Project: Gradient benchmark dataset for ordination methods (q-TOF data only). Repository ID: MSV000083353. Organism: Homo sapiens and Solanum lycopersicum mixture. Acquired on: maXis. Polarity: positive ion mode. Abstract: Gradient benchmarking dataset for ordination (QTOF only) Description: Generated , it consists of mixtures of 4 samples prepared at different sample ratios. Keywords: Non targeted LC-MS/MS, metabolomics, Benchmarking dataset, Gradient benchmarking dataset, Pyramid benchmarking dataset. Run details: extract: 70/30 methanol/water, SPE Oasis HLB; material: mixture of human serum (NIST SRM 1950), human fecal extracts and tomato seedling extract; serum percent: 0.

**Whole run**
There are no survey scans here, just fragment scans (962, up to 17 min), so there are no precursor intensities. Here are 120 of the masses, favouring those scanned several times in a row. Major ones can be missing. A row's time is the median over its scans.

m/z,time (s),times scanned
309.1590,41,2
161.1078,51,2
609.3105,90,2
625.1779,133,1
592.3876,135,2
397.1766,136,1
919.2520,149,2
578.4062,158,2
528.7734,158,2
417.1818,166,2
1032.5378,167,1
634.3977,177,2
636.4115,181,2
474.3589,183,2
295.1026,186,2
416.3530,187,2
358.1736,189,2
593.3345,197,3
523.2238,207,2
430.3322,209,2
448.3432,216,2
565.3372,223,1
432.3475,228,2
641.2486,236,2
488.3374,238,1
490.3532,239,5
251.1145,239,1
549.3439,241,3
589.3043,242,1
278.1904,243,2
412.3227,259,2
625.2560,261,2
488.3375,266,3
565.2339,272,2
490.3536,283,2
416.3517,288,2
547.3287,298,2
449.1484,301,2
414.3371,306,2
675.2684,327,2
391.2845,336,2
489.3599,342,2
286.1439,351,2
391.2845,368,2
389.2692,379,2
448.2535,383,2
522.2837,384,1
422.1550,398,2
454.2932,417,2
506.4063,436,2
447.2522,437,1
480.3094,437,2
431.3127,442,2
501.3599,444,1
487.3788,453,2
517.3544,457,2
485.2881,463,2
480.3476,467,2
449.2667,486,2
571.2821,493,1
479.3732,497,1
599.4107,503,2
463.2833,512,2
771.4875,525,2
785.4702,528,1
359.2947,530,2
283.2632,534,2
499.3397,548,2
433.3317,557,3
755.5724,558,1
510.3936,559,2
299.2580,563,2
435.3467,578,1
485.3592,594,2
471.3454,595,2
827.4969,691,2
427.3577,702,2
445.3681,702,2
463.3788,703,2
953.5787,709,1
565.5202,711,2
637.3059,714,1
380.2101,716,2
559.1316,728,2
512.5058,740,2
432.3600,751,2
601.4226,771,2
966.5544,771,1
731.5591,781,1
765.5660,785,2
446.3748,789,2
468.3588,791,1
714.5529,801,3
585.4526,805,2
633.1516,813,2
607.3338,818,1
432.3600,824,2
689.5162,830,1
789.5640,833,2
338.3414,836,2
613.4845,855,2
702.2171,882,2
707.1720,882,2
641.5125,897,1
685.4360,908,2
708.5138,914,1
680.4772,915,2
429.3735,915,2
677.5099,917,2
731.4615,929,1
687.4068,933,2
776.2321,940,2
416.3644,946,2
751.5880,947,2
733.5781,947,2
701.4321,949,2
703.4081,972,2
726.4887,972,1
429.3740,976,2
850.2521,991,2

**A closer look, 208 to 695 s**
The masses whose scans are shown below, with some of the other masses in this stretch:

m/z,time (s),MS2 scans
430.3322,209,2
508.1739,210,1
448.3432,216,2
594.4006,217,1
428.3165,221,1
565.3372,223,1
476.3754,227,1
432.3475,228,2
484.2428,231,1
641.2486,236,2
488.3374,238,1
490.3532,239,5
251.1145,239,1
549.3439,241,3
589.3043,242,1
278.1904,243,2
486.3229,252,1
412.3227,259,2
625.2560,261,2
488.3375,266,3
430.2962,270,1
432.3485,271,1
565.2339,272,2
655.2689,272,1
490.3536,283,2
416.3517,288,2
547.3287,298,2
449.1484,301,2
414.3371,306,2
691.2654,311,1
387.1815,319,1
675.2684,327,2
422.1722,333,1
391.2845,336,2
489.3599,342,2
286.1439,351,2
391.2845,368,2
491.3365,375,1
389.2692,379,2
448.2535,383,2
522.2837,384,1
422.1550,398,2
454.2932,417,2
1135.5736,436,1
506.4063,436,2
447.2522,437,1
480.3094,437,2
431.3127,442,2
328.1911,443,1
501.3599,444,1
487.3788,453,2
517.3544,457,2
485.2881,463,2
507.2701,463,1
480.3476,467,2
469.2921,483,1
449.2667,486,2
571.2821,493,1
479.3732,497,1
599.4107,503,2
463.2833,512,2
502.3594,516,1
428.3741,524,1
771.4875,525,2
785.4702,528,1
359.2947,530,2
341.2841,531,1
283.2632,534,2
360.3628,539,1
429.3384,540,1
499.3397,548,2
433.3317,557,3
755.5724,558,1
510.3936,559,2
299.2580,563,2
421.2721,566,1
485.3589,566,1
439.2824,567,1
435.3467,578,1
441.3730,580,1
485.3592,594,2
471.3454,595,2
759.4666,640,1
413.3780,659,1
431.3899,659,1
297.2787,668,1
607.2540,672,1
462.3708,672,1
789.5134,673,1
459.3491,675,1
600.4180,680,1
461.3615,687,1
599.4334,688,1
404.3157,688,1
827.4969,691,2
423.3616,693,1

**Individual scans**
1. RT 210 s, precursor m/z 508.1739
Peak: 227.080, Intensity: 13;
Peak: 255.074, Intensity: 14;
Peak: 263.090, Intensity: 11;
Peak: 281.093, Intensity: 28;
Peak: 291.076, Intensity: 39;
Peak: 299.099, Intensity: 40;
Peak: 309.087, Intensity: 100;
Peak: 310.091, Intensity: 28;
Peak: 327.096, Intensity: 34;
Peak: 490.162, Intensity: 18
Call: Likely formula C26H25N3O8 ([M+H]+, ion C26H26N3O8+). (p = 0.94).
Assigned peaks: 227.080 C13H11N2O2+; 255.074 C11H13NO6+•; 281.093 C16H13N2O3+; 291.076 C17H11N2O3+; 299.099 C13H17NO7+•; 309.087 C17H13N2O4+; 327.096 C17H15N2O5+; 490.162 C26H24N3O7+

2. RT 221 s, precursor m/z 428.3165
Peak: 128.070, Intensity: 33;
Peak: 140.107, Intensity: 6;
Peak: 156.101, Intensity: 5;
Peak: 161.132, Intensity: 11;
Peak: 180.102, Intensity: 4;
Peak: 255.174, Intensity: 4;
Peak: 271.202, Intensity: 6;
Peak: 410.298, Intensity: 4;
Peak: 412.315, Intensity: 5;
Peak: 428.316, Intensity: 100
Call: Composition C27H42NO3+; not identified further. (p = 0.95). Class: Steroids and steroid derivatives.
Assigned peaks: 128.070 C6H10NO2+; 140.107 C8H14NO+; 156.101 C8H14NO2+; 161.132 C12H17+; 180.102 C10H14NO2+; 255.174 C18H23O+; 428.316 precursor

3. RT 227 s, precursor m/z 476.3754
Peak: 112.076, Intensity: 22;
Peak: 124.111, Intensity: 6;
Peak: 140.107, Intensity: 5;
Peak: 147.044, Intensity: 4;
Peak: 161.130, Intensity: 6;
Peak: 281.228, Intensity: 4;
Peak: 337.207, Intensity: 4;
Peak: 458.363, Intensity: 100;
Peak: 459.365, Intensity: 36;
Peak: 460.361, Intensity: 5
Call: Composition C29H50NO4+; not identified further. (p = 0.98).
Assigned peaks: 112.076 C6H10NO+; 124.111 C8H14N+; 140.107 C8H14NO+; 147.044 C9H7O2+; 458.363 C29H48NO3+

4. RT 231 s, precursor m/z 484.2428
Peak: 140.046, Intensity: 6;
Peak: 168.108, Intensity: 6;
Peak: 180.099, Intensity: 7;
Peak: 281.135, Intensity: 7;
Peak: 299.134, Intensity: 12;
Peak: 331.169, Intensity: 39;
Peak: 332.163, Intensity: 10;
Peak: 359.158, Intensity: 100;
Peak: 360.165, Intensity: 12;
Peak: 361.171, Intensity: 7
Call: Composition C26H34N3O6+; not identified further. (p = 0.98). Class: Tetrapyrroles and derivatives.
Assigned peaks: 299.134 C14H21NO6+•; 331.169 C23H23O2+; 332.163 C22H22NO2+; 359.158 C19H23N2O5+

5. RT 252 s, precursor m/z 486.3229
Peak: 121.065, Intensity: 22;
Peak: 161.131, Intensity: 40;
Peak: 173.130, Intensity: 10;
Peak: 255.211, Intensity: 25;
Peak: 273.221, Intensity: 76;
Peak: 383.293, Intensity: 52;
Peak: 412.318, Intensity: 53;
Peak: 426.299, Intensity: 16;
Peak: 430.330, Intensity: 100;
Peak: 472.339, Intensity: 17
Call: Ion C29H44NO5+; neutral C29H43NO5, RDBE 9; structure open.
Assigned peaks: 121.065 C8H9O+; 161.131 C12H17+; 255.211 C19H27+; 273.221 C19H29O+; 383.293 C26H39O2+; 426.299 C27H40NO3+; 430.330 C27H44NO3+

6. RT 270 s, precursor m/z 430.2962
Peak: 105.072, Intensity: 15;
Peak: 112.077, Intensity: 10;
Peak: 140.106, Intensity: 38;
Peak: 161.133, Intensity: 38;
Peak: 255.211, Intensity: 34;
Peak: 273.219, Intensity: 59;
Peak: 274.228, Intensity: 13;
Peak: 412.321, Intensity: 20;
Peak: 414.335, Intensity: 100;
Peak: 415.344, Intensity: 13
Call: Tentative composition C26H40NO4+.

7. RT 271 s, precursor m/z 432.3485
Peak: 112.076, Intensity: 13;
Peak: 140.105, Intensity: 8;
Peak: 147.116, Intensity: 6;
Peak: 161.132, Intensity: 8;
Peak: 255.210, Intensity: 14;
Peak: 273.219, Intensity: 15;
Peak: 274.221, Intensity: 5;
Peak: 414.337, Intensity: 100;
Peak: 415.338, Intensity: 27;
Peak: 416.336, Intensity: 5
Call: Tentatively CC1CNC2C(C)C3C(CC4C5CCC6CC(O)CCC6(C)C5CCC43C)OC2(O)C1 or a related isomer (C27H45NO3, [M+H]+). (p = 0.51). Class: Steroids and steroid derivatives.
Assigned peaks: 112.076 C6H10NO+; 147.116 C11H15+; 161.132 C12H17+; 255.210 C19H27+; 273.219 C19H29O+; 414.337 C27H44NO2+
Chance of each structure for C27H45NO3 [M+H]+: CC1CNC2C(C)C3C(CC4C5CCC6CC(O)CCC6(C)C5CCC43C)OC2(O)C1 23%; CC1CNC2(CC1O)OC1CC3C4CCC5CC(O)CCC5(C)C4CCC3(C)C1C2C 6%; Peimine, CC1CCC2N(C1)CC1C3CC4C(CC(O)C5CC(O)CCC54C)C3CCC1C2(C)O 3%; other 68%

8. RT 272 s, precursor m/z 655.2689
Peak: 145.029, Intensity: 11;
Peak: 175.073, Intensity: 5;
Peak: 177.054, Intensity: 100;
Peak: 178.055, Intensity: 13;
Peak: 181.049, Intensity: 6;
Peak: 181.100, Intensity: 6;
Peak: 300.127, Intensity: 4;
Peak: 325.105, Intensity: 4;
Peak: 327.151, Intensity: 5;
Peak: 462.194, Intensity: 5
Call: Tentative composition C37H39N2O9+. This scan alone may not settle the call. (p = 0.66).
Assigned peaks: 145.029 C9H5O2+; 177.054 C10H9O3+; 181.049 C9H9O4+; 181.100 C14H13+; 300.127 C10H22NO9+; 325.105 C19H17O5+

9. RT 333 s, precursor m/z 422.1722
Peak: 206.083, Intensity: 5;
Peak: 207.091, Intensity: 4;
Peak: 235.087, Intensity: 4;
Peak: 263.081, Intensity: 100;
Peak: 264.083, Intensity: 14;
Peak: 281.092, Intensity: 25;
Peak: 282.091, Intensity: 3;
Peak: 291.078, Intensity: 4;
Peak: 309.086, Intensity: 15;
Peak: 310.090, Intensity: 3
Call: Likely formula C23H23N3O5 ([M+H]+, ion C23H24N3O5+). (p = 0.89).
Assigned peaks: 207.091 C14H11N2+; 235.087 C15H11N2O+; 263.081 C16H11N2O2+; 281.092 C16H13N2O3+; 309.086 C17H13N2O4+
Chance of each structure for C23H23N3O5 [M+H]+: CC(C)CC(NC(=O)c1cc2c([nH]c3ccccc32)c(-c2ccc(CO)o2)n1)C(=O)O (in silico) 11%; CCC(C)C(NC(=O)c1cc2c([nH]c3ccccc32)c(-c2ccc(CO)o2)n1)C(=O)O (in silico) 8%; other 81%

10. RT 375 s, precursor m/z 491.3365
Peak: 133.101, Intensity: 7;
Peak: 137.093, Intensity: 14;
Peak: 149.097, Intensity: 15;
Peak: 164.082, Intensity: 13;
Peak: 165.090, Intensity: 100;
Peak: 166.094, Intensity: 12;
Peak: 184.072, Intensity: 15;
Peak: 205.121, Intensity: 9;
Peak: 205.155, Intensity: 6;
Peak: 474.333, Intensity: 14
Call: Tentative composition C29H47O6+. (p = 0.70).
Assigned peaks: 133.101 C10H13+; 149.097 C10H13O+; 165.090 C10H13O2+; 205.121 C13H17O2+; 474.333 C29H46O5+•

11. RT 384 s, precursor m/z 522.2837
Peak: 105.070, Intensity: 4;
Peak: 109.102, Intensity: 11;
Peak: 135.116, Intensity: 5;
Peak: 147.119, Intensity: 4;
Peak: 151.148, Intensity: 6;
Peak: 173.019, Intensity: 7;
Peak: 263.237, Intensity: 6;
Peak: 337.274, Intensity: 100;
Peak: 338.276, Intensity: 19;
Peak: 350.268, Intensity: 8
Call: Composition C24H45NO9P+; not identified further. (p = 0.99). Class: Glycerophospholipids.
Assigned peaks: 105.070 C8H9+; 109.102 C8H13+; 135.116 C10H15+; 151.148 C11H19+; 263.237 C18H31O+; 337.274 C21H37O3+; 350.268 C21H36NO3+

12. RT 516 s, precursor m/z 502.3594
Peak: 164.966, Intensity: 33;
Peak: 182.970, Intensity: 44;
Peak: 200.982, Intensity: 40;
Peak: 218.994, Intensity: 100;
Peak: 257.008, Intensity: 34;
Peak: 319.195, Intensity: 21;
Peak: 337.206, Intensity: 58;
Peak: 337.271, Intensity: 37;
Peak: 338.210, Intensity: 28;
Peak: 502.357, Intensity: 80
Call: Unassigned.

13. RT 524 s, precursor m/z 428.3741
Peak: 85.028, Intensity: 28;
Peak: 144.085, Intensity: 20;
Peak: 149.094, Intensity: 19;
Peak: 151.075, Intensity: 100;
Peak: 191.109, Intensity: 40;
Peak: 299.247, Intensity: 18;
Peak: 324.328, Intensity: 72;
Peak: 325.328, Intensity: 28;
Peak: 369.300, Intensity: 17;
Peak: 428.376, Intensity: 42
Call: Tentative composition C25H50NO4+.

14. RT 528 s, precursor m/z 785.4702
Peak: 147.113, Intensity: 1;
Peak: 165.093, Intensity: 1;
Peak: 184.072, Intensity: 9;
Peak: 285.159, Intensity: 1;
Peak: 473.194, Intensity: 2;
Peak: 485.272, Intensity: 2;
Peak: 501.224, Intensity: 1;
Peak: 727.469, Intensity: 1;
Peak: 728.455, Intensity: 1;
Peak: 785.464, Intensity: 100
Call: Fragments with one fitting formula: 147.113 C6H15N2O2+.

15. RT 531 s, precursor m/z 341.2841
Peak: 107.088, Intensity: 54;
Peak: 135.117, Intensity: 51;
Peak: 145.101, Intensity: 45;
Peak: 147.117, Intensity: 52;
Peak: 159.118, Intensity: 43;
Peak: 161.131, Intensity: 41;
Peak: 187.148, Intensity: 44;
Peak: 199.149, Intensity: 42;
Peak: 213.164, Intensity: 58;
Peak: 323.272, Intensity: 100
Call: Composition C24H37O+; not identified further. (p = 0.99). Class: Steroids and steroid derivatives.
Assigned peaks: 135.117 C10H15+; 145.101 C11H13+; 147.117 C11H15+; 187.148 C14H19+; 213.164 C16H21+; 323.272 C24H35+

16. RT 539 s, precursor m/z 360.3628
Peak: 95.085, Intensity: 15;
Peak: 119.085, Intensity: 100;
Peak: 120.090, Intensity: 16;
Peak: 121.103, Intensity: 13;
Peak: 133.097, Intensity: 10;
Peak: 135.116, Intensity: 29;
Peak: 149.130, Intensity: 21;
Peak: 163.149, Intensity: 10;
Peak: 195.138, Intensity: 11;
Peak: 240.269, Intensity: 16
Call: Composition C25H46N+; not identified further. (p = 0.98).
Assigned peaks: 95.085 C7H11+; 119.085 C9H11+; 135.116 C10H15+; 240.269 C16H34N+

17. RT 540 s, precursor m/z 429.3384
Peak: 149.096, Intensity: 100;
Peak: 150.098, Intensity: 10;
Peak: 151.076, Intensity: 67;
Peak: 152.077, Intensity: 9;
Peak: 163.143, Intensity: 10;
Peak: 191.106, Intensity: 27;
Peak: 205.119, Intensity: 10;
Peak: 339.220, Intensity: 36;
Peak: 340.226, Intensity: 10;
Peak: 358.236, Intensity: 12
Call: Composition C28H45O3+; not identified further. This scan alone may not settle the call. (p = 0.90).
Assigned peaks: 149.096 C10H13O+; 151.076 C9H11O2+; 191.106 C12H15O2+

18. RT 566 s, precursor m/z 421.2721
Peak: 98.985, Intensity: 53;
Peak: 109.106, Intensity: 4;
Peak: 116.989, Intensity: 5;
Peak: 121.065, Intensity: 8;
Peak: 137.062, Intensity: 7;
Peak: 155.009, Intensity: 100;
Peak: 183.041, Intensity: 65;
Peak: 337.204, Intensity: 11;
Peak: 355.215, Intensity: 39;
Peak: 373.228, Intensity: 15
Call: Composition C21H42O6P+; not identified further. This ion alone may not settle the call. (p = 0.96).
Assigned peaks: 98.985 H4O4P+; 121.065 C8H9O+; 155.009 C3H8O5P+; 183.041 C5H12O5P+

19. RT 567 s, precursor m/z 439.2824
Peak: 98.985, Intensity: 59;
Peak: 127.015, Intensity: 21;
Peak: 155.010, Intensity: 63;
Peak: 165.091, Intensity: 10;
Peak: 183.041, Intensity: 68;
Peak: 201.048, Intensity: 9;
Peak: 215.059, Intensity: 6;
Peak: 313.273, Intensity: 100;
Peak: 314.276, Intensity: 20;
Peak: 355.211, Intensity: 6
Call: Tentatively CCCCCCCCCCCCCCCC(=O)OCC(O)COP(=O)(O)OCC or a related isomer (C21H43O7P, [M+H]+). (p = 0.53). Class: Glycerophospholipids.
Assigned peaks: 98.985 H4O4P+; 127.015 C2H8O4P+; 155.010 C3H8O5P+; 165.091 C10H13O2+; 183.041 C5H12O5P+; 313.273 C19H37O3+
Chance of each structure for C21H43O7P [M+H]+: CCCCCCCCCCCCCCCC(=O)OCC(O)COP(=O)(O)OCC 39%; CCCCCCCCCCCCCCCC(=O)OCC(O)COP(=O)(OC)OC 7%; other 54%

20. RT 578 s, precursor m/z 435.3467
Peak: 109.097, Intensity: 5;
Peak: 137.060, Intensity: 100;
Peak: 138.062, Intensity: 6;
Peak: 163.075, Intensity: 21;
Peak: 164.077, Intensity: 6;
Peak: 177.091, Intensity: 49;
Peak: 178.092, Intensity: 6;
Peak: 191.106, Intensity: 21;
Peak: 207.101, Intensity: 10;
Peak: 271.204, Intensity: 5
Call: Likely formula C27H46O4 ([M+H]+, ion C27H47O4+). (p = 0.92).
Assigned peaks: 137.060 C8H9O2+; 163.075 C10H11O2+; 177.091 C11H13O2+; 191.106 C12H15O2+; 207.101 C12H15O3+

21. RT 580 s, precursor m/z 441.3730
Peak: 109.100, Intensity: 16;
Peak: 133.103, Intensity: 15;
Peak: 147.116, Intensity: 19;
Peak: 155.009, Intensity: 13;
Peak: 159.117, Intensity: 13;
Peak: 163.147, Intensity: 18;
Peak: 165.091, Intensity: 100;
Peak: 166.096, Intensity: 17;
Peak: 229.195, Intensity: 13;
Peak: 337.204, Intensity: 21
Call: Composition C30H49O2+; not identified further. (p = 0.98).
Assigned peaks: 109.100 C8H13+; 147.116 C11H15+; 159.117 C12H15+; 163.147 C12H19+; 165.091 C10H13O2+; 229.195 C17H25+

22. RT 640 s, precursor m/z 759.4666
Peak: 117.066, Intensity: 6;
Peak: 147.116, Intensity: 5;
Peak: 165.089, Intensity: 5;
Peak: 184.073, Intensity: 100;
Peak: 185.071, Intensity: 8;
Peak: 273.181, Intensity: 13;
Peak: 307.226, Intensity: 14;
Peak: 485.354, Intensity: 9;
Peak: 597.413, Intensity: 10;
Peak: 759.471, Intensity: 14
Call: Neutral losses: C6H10O5 to 597.413. Fragments with one fitting formula: 147.116 C11H15+.

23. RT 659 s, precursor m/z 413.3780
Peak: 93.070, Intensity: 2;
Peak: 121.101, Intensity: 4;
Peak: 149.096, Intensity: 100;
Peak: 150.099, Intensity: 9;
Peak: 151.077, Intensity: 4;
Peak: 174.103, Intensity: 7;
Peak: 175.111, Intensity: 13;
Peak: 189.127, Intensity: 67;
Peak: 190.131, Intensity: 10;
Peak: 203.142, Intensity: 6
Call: Tentatively alpha-Tocopherol, Cc1c(C)c2c(c(C)c1O)CCC(C)(CCCC(C)CCCC(C)CCCC(C)C)O2 or a related isomer (C29H50O2, [M+H-H2O]+). (p = 0.61). Class: Prenol lipids.
Assigned peaks: 149.096 C10H13O+; 175.111 C12H15O+; 189.127 C13H17O+; 203.142 C14H19O+

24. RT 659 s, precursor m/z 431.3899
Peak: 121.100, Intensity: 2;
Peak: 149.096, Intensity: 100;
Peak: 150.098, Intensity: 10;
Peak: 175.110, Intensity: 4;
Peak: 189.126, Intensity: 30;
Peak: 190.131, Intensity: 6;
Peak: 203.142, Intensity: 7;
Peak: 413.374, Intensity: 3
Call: Comes out with scan 23, and together they fit one molecule, C29H50O2, as [M+H-H2O]+ there and [M+H]+ here. That would make the ion C29H51O2+.
Assigned peaks: 149.096 C10H13O+; 189.126 C13H17O+; 203.142 C14H19O+

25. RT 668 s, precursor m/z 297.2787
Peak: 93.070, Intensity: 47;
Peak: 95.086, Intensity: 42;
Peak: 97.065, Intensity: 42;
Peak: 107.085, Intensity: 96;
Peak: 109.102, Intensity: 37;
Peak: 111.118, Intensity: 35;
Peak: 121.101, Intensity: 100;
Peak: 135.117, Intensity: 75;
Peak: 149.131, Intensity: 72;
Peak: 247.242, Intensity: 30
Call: Tentatively the lipid FA 18:1 methyl ester (C19H36O2, [M+H]+). (p = 0.56).
Assigned peaks: 93.070 C7H9+; 97.065 C6H9O+; 107.085 C8H11+; 109.102 C8H13+; 121.101 C9H13+; 135.117 C10H15+; 247.242 C18H31+

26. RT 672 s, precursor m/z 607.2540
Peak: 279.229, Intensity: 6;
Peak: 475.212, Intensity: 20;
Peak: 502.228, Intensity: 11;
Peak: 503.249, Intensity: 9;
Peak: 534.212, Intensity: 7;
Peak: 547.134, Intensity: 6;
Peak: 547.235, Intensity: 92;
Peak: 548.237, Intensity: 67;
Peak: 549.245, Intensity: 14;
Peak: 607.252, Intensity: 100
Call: Tentative composition C33H36N4NaO6+. (p = 0.54).
Assigned peaks: 502.228 C27H33N3NaO5+; 547.235 C33H31N4O4+; 549.245 C31H34N4NaO4+; 607.252 precursor

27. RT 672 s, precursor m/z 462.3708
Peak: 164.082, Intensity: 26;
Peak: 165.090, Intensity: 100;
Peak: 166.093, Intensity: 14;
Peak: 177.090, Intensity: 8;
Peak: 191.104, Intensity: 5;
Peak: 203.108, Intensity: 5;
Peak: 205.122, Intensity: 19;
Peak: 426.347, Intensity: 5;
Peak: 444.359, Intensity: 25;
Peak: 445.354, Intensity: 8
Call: Tentative formulas, best first: C25H53NO4P+, score 0.76; C27H48N3O3+, score 0.22. If right, neutral C25H52NO4P, [M+H]+. Neutral losses: H2O to 444.359.

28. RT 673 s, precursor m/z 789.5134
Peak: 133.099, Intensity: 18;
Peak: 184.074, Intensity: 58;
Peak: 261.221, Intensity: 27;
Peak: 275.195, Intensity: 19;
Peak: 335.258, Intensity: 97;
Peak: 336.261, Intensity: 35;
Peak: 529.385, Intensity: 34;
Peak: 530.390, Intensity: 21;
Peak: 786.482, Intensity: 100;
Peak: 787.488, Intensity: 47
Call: Not annotated.

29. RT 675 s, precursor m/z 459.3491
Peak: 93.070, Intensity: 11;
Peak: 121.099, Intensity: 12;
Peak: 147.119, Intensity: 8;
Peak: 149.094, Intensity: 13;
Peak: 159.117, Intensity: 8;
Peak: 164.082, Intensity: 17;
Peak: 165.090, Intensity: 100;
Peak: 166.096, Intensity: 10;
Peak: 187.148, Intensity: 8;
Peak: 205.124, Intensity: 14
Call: Likely formula C29H46O4 ([M+H]+, ion C29H47O4+). (p = 0.76). Class: Prenol lipids. This scan alone may not settle the call.
Assigned peaks: 93.070 C7H9+; 159.117 C12H15+; 165.090 C10H13O2+; 187.148 C14H19+

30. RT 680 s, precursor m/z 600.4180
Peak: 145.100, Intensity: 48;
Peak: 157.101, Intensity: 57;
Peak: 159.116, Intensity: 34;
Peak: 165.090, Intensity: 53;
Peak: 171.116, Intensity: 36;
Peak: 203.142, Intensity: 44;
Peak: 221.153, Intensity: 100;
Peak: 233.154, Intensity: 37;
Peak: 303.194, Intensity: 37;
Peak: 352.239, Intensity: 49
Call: Fragments with one fitting formula: 171.116 C13H15+, 159.116 C12H15+, 157.101 C12H13+, 145.100 C11H13+.

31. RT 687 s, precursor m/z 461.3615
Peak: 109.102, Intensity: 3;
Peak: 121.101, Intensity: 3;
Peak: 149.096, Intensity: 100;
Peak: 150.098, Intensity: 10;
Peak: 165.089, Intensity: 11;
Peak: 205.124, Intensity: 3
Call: Tentative composition C29H49O4+. This scan alone may not settle the call. (p = 0.57).
Assigned peaks: 149.096 C10H13O+
Chance of each structure for C29H48O4 [M+H]+: 13'-carboxy-alpha-tocopherol, Cc1c(C)c2c(c(C)c1O)CCC(C)(CCCC(C)CCCC(C)CCCC(C)C(=O)O)O2 14%; Cc1c(C)c2c(c(C)c1O)CC1(OO1)C(C)(CCCC(C)CCCC(C)CCCC(C)C)O2 3%; other 83%

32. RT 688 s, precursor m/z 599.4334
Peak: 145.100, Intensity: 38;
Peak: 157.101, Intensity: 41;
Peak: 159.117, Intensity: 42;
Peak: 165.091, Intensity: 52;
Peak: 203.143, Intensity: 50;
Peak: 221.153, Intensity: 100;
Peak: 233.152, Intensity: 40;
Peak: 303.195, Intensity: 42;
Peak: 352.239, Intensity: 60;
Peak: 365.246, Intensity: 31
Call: Tentative formulas, best first: C37H59O6+, score 0.23. Fragments with one fitting formula: 159.117 C12H15+, 157.101 C12H13+.

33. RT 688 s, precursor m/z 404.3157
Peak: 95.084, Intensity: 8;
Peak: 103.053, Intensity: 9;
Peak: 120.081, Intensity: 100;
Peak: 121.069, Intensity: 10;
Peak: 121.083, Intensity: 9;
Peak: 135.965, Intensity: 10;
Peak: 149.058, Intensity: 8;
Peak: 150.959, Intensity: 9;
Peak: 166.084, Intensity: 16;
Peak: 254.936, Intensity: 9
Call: Tentatively Phe-C16:0, CCCCCCCCCCCCCCCC(=O)NC(Cc1ccccc1)C(=O)O or a related isomer (C25H41NO3, [M+H]+). (p = 0.59). Class: Carboxylic acids and derivatives. This scan alone may not settle the call.
Assigned peaks: 120.081 C8H10N+
Chance of each structure for C25H41NO3 [M+H]+: Phe-C16:0, CCCCCCCCCCCCCCCC(=O)NC(Cc1ccccc1)C(=O)O 30%; other 70%

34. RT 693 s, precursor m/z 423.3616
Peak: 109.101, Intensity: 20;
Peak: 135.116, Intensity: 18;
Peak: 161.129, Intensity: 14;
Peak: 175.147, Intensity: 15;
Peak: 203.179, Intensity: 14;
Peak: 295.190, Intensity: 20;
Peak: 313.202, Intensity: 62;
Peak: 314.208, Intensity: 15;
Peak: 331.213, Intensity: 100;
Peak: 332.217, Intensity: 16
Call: Fragments with one fitting formula: 135.116 C10H15+, 109.101 C8H13+.

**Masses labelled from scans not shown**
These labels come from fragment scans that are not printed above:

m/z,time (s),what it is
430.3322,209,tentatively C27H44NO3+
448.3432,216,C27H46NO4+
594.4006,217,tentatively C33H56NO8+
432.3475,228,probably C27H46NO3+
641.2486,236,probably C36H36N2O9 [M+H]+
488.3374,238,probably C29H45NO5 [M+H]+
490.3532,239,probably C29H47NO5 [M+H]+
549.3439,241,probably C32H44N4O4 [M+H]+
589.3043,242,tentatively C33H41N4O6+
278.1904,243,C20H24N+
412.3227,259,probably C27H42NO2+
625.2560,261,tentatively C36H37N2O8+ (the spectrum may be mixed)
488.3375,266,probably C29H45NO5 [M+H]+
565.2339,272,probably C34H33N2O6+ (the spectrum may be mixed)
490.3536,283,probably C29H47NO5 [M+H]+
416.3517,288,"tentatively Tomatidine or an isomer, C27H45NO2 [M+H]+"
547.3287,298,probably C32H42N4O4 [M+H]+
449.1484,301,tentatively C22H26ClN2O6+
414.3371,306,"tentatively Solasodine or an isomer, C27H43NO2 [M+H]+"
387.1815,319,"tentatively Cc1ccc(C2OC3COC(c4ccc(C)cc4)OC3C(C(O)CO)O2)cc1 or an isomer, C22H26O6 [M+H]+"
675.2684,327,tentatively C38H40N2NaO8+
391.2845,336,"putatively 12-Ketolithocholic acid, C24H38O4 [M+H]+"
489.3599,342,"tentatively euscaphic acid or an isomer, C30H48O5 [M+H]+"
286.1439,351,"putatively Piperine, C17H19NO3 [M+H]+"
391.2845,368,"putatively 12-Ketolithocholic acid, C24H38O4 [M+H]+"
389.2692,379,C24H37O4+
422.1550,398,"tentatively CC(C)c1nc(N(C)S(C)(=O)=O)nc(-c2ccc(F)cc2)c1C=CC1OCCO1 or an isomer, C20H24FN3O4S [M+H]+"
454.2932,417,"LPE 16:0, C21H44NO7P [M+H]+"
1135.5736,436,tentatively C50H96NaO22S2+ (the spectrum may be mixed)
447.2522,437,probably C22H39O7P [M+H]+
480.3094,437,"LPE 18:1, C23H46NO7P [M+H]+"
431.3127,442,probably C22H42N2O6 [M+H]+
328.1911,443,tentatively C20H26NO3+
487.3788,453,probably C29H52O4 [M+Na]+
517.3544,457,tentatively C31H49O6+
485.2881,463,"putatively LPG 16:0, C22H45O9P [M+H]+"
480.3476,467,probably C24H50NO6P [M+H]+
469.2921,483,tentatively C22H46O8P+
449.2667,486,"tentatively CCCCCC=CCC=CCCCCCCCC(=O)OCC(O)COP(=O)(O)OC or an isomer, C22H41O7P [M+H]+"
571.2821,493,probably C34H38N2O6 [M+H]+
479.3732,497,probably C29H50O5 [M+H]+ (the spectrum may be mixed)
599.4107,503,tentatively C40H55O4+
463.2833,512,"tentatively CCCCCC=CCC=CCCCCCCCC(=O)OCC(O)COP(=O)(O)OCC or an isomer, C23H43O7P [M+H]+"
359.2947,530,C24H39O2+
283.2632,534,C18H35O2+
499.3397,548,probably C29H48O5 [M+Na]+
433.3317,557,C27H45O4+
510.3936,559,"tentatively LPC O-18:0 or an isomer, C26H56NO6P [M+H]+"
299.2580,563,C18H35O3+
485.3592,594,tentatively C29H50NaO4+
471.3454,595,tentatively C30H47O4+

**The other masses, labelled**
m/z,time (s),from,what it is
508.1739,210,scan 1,probably C26H25N3O8 [M+H]+
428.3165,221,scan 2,C27H42NO3+
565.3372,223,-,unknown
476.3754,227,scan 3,C29H50NO4+
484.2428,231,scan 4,C26H34N3O6+
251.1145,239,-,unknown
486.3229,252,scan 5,C29H44NO5+
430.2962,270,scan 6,tentatively C26H40NO4+
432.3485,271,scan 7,"tentatively CC1CNC2C(C)C3C(CC4C5CCC6CC(O)CCC6(C)C5CCC43C)OC2(O)C1 or an isomer, C27H45NO3 [M+H]+"
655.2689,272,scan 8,tentatively C37H39N2O9+
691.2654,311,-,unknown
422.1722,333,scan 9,probably C23H23N3O5 [M+H]+
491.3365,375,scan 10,tentatively C29H47O6+
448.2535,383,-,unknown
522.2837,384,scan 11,C24H45NO9P+
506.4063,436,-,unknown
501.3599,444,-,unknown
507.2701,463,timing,probably [M+Na]+ of the molecule that gives 485.2881 (putatively LPG 16:0)
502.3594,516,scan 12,unknown
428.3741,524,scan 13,tentatively C25H50NO4+
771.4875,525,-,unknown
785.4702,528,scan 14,unknown
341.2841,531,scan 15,C24H37O+
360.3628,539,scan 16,C25H46N+
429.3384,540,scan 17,probably C28H45O3+
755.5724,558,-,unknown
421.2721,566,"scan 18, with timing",probably [M+H-H2O]+ of the molecule that gives 439.2824 (tentatively CCCCCCCCCCCCCCCC(=O)OCC(O)COP(=O)(O)OCC or an isomer)
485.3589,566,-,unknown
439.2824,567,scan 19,"tentatively CCCCCCCCCCCCCCCC(=O)OCC(O)COP(=O)(O)OCC or an isomer, C21H43O7P [M+H]+"
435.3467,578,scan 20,probably C27H46O4 [M+H]+
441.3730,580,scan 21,C30H49O2+
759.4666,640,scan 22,unknown
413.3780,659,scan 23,"tentatively alpha-Tocopherol or an isomer, C29H50O2 [M+H-H2O]+"
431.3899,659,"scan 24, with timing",probably [M+H]+ of the molecule that gives 413.3780 (tentatively alpha-Tocopherol or an isomer)
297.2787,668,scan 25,"tentatively FA 18:1 methyl ester, C19H36O2 [M+H]+"
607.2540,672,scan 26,tentatively C33H36N4NaO6+
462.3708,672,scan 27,unknown
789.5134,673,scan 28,unknown
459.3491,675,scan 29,probably C29H46O4 [M+H]+
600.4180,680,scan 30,unknown
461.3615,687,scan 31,tentatively C29H49O4+
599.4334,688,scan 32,unknown
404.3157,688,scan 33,"tentatively Phe-C16:0 or an isomer, C25H41NO3 [M+H]+"
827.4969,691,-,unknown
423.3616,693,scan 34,unknown

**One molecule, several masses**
- At 463 s, 2 masses probably come from one molecule, putatively LPG 16:0 (C22H45O9P): 485.2881 [M+H]+ and 507.2701 [M+Na]+.
- At 567 s, 2 masses probably come from one molecule, tentatively CCCCCCCCCCCCCCCC(=O)OCC(O)COP(=O)(O)OCC or an isomer (C21H43O7P): 439.2824 [M+H]+ and 421.2721 [M+H-H2O]+.
- At 659 s, 2 masses probably come from one molecule, tentatively alpha-Tocopherol or an isomer (C29H50O2): 413.3780 [M+H-H2O]+ and 431.3899 [M+H]+.